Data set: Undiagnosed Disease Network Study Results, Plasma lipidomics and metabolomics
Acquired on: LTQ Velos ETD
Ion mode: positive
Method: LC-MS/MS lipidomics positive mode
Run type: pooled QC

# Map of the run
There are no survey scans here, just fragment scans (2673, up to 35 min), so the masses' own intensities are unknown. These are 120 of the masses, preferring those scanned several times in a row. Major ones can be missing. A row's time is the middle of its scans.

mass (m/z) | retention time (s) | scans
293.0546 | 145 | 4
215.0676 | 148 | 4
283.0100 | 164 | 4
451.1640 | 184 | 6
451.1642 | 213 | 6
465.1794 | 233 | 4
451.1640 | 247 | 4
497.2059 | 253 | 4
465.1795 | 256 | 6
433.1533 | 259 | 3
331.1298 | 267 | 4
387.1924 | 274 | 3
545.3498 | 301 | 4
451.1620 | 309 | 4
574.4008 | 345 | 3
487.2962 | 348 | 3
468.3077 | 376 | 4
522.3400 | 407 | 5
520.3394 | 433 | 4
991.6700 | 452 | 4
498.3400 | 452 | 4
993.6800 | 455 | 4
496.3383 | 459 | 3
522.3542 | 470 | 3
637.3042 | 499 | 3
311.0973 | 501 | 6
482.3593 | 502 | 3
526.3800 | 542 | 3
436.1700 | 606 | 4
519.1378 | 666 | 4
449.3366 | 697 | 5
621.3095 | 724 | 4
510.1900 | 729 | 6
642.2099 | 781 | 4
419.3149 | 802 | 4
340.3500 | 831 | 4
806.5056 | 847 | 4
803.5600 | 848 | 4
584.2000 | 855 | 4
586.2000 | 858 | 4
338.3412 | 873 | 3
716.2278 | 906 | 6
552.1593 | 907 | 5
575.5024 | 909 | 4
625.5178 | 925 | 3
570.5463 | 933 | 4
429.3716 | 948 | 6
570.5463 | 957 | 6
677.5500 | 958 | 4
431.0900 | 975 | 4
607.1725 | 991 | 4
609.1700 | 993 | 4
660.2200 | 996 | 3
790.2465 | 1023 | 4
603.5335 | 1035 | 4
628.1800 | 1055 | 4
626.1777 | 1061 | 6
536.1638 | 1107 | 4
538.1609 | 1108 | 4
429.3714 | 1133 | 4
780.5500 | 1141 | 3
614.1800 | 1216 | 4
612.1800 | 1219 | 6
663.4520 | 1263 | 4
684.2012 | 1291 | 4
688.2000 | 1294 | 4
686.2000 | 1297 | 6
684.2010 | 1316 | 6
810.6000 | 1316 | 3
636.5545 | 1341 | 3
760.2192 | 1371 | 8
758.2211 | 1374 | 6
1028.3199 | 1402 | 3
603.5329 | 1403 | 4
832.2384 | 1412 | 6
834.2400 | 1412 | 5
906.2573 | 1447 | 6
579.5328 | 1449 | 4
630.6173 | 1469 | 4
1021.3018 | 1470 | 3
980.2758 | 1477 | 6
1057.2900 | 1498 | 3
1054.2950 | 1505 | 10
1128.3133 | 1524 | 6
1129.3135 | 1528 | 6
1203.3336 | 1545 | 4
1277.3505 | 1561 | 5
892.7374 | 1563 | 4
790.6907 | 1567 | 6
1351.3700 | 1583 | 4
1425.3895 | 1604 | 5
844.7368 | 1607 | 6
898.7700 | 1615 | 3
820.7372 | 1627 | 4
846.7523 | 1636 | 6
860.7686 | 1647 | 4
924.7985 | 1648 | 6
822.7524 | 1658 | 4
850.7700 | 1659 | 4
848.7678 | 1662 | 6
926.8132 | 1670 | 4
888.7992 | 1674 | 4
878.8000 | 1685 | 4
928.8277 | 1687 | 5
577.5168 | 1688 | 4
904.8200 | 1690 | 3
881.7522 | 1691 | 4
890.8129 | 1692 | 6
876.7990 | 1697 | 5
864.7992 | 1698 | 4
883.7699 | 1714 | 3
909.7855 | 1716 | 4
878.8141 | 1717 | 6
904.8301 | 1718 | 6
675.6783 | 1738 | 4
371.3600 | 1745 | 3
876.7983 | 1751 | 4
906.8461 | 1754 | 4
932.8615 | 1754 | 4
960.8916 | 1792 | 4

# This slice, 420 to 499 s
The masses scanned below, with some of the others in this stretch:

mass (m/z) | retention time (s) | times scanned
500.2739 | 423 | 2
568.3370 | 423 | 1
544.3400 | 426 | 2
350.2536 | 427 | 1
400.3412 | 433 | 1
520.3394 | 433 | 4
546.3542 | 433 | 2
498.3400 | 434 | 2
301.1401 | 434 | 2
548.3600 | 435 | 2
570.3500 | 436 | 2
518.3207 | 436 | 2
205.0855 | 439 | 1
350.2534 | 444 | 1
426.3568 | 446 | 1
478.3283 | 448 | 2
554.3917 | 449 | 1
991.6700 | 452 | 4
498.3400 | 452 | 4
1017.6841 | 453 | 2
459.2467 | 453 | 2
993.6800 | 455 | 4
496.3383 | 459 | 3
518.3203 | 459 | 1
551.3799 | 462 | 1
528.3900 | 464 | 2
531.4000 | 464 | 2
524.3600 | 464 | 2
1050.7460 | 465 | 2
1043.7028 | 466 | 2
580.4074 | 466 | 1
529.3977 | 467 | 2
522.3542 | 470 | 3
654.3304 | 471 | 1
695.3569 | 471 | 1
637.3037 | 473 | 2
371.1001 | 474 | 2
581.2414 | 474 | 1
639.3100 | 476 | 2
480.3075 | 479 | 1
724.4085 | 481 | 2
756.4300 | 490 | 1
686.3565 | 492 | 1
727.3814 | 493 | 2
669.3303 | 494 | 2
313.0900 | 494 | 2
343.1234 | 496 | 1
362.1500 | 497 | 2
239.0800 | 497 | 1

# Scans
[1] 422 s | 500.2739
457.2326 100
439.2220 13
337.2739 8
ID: A weak lead: LPE 18:2, C23H44NO7P, [M+Na]+. Confidence 0.53.
Peak assignments:
  457.2326 = C21H39NaO7P+
  439.2220 = C21H37NaO6P+
  337.2739 = C21H37O3+

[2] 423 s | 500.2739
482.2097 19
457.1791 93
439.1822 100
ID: The ion is C23H44NNaO7P+. This scan alone may not settle the call. Some main peaks are unassigned, so the spectrum may be mixed.

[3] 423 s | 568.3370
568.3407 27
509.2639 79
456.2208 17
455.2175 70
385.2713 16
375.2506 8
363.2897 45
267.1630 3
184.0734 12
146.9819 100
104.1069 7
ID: Likely the lipid LPC 20:3 (C28H52NO7P, [M+Na]+). This scan alone may not settle the call. Confidence 0.85.
Peak assignments:
  568.3407 = C28H52NNaO7P+ (precursor)
  509.2639 = C25H43NaO7P+
  455.2175 = C21H37NaO7P+
  375.2506 = C21H36NaO4+
  363.2897 = C23H39O3+
  146.9819 = C2H5NaO4P+
  104.1069 = C5H14NO+

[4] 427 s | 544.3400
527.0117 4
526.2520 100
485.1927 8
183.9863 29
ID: The ion is C28H51NO7P+. This scan alone may not settle the call. Some main peaks are unassigned, so the spectrum may be mixed.

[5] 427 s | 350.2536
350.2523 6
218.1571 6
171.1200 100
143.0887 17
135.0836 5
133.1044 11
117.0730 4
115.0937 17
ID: Formula candidates: C18H40NOS2+, score 0.20.

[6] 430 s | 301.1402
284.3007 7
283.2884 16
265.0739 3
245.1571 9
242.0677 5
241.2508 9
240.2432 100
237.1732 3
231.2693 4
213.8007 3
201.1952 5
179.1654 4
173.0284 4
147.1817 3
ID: The ion is C16H22NaO4+. Another ion of the same compound would help confirm this. Some main peaks are unassigned, so the spectrum may be mixed.

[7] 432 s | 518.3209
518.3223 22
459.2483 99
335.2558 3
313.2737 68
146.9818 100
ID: A weak lead: LPC 16:0, C24H50NO7P, [M+Na]+. Confidence 0.64.
Peak assignments:
  518.3223 = C24H50NNaO7P+ (precursor)
  459.2483 = C21H41NaO7P+
  313.2737 = C19H37O3+
  146.9818 = C2H5NaO4P+

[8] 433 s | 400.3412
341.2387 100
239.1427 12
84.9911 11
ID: The ion is C23H46NO4+. This scan alone may not settle the call. Some main peaks are unassigned, so the spectrum may be mixed.

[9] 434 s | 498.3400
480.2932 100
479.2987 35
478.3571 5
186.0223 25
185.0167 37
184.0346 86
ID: Tentative composition C27H48NO7+. This scan alone may not settle the call. Some main peaks are unassigned, so the spectrum may be mixed.

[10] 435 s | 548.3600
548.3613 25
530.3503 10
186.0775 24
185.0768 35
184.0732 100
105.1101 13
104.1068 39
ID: A weak lead: LPC 20:3, C28H52NO7P, [M+H]+. What was isolated is the M+2 isotope of that ion. Confidence 0.53.

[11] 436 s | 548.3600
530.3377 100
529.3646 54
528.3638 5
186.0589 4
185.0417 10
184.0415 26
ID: Tentative composition C28H53NO7P+. What was isolated is the M+2 isotope of that ion. Confidence 0.69.

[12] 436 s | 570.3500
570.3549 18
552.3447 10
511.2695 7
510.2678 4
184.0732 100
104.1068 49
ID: Formula candidates: C30H49N3NaO6+, score 0.15. Low-mass fragments fit 104.1068 C5H14NO+.

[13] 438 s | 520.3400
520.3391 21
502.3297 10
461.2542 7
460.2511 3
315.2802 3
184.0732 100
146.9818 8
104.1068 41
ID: Ion C26H51NO7P+, likely [M+H]+ of C26H50NO7P; structure open. Confidence 0.96.
Peak assignments:
  520.3391 = C26H51NO7P+ (precursor)
  502.3297 = C26H49NO6P+
  184.0732 = C5H15NO4P+
  104.1068 = C5H14NO+

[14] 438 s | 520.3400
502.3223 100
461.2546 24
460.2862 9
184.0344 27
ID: Tentative composition C26H51NO7P+. This scan alone may not settle the call.

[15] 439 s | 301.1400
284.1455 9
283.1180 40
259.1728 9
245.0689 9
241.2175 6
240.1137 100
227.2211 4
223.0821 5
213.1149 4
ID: The ion is C16H22NaO4+. Another ion of the same compound would help confirm this.

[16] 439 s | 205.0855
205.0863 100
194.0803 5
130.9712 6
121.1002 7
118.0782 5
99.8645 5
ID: Tentative composition C12H13O3+. This scan alone may not settle the call.

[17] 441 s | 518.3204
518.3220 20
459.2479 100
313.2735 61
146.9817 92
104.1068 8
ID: A weak lead: LPC 16:0, C24H50NO7P, [M+Na]+. Confidence 0.64.
Peak assignments:
  518.3220 = C24H50NNaO7P+ (precursor)
  459.2479 = C21H41NaO7P+
  313.2735 = C19H37O3+
  146.9817 = C2H5NaO4P+
  104.1068 = C5H14NO+

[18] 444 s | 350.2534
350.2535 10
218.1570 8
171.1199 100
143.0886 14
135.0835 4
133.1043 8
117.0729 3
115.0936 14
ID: Formula candidates: C18H40NOS2+, score 0.18.

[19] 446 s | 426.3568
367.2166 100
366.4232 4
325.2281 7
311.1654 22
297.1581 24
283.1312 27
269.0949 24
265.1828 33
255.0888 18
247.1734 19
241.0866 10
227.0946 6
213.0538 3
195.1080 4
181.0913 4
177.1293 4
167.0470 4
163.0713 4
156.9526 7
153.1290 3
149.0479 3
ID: Tentative composition C25H48NO4+. This scan alone may not settle the call. Some main peaks are unassigned, so the spectrum may be mixed.

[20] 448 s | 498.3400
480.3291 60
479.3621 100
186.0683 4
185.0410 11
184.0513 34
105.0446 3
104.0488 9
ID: Tentative composition C27H48NO7+. This scan alone may not settle the call. Some main peaks are unassigned, so the spectrum may be mixed.

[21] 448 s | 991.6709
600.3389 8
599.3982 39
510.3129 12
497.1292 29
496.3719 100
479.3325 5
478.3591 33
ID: The ion is C48H101N2O14P2+. This scan alone may not settle the call. Confidence 0.96.
Peak assignments:
  510.3129 = C31H45NO3P+

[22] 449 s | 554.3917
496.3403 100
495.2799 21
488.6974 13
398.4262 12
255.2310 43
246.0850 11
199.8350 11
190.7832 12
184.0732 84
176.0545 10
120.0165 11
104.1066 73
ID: Tentative composition C26H57N3O7P+. This scan alone may not settle the call. Confidence 0.71.
Peak assignments:
  496.3403 = C24H51NO7P+
  255.2310 = C16H31O2+
  246.0850 = C5H17N3O6P+
  184.0732 = C5H15NO4P+
  104.1066 = C5H14NO+

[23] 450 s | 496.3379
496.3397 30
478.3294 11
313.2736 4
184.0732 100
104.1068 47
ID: lysophosphatidylcholine; LPC 16:0; C24H50NO7P; [M+H]+. Branching and the place of the chain on the backbone are not determined.
Peak assignments:
  496.3397 = C24H51NO7P+ (precursor)
  478.3294 = C24H49NO6P+
  184.0732 = C5H15NO4P+
  104.1068 = C5H14NO+

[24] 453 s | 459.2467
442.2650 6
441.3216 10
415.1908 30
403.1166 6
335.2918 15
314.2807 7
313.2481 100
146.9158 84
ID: Tentative composition C21H41NaO7P+. This scan alone may not settle the call.

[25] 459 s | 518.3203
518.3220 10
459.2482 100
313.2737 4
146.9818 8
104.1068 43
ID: Elutes with scan 23, and together they fit one molecule, C24H50NO7P, as [M+H]+ there and [M+Na]+ here. Likely the lipid LPC 16:0 (C24H50NO7P, [M+Na]+). Confidence 0.73.
Peak assignments:
  518.3220 = C24H50NNaO7P+ (precursor)
  459.2482 = C21H41NaO7P+
  313.2737 = C19H37O3+
  146.9818 = C2H5NaO4P+
  104.1068 = C5H14NO+

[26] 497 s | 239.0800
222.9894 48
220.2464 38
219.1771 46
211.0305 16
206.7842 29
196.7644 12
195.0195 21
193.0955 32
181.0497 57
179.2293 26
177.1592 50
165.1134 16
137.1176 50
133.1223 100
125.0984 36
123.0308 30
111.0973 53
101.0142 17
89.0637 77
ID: Unassigned.

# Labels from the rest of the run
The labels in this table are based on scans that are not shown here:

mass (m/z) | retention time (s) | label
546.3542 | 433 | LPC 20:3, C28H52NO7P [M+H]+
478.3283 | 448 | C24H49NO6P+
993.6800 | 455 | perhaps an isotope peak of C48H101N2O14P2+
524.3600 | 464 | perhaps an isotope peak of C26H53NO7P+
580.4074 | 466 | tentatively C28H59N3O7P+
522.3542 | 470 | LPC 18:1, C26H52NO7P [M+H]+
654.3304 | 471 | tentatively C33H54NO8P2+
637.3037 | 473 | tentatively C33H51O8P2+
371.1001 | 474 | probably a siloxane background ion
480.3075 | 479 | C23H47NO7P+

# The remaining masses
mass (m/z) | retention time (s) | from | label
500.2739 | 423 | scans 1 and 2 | tentatively LPE 18:2, C23H44NO7P [M+Na]+
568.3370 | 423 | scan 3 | likely LPC 20:3, C28H52NO7P [M+Na]+
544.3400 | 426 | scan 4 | probably C28H51NO7P+ (the spectrum may be mixed)
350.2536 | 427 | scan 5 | unlabelled
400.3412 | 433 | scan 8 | probably C23H46NO4+ (the spectrum may be mixed)
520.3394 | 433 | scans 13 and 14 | probably C26H50NO7P [M+H]+
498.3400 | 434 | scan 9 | tentatively C27H48NO7+ (the spectrum may be mixed)
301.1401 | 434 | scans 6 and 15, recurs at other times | probably C16H22NaO4+ (the spectrum may be mixed) (perhaps background, or a peak's tail)
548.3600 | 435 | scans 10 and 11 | perhaps an isotope peak of C28H53NO7P+
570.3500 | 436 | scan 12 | unlabelled
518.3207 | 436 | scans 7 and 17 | tentatively LPC 16:0, C24H50NO7P [M+Na]+
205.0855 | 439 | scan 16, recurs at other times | tentatively C12H13O3+ (perhaps background, or a peak's tail)
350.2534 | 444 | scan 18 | unlabelled
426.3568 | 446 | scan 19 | tentatively C25H48NO4+ (the spectrum may be mixed)
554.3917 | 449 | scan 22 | tentatively C26H57N3O7P+
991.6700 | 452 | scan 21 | probably C48H101N2O14P2+
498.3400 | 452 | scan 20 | tentatively C27H48NO7+ (the spectrum may be mixed)
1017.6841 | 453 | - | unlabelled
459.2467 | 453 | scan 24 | tentatively C21H41NaO7P+
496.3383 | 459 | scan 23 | LPC 16:0, C24H50NO7P [M+H]+
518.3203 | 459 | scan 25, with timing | probably [M+Na]+ of the molecule that gives 496.3383 (LPC 16:0)
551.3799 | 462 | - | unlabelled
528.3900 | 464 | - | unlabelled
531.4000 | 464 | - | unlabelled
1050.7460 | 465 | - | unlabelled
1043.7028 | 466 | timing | probably [2M+H]+ of the molecule that gives 522.3542 (LPC 18:1)
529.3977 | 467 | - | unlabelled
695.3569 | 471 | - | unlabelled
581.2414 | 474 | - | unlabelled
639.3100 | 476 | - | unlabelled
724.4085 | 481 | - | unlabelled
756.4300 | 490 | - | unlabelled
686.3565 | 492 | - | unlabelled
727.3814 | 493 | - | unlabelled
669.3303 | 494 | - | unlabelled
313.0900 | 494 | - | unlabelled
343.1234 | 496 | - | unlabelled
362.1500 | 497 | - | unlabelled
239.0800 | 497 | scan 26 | unlabelled

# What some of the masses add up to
- At 459 s, 2 masses probably come from one molecule, LPC 16:0 (C24H50NO7P): 496.3383 [M+H]+ and 518.3203 [M+Na]+.
- At 470 s, 2 masses probably come from one molecule, LPC 18:1 (C26H52NO7P): 522.3542 [M+H]+ and 1043.7028 [2M+H]+.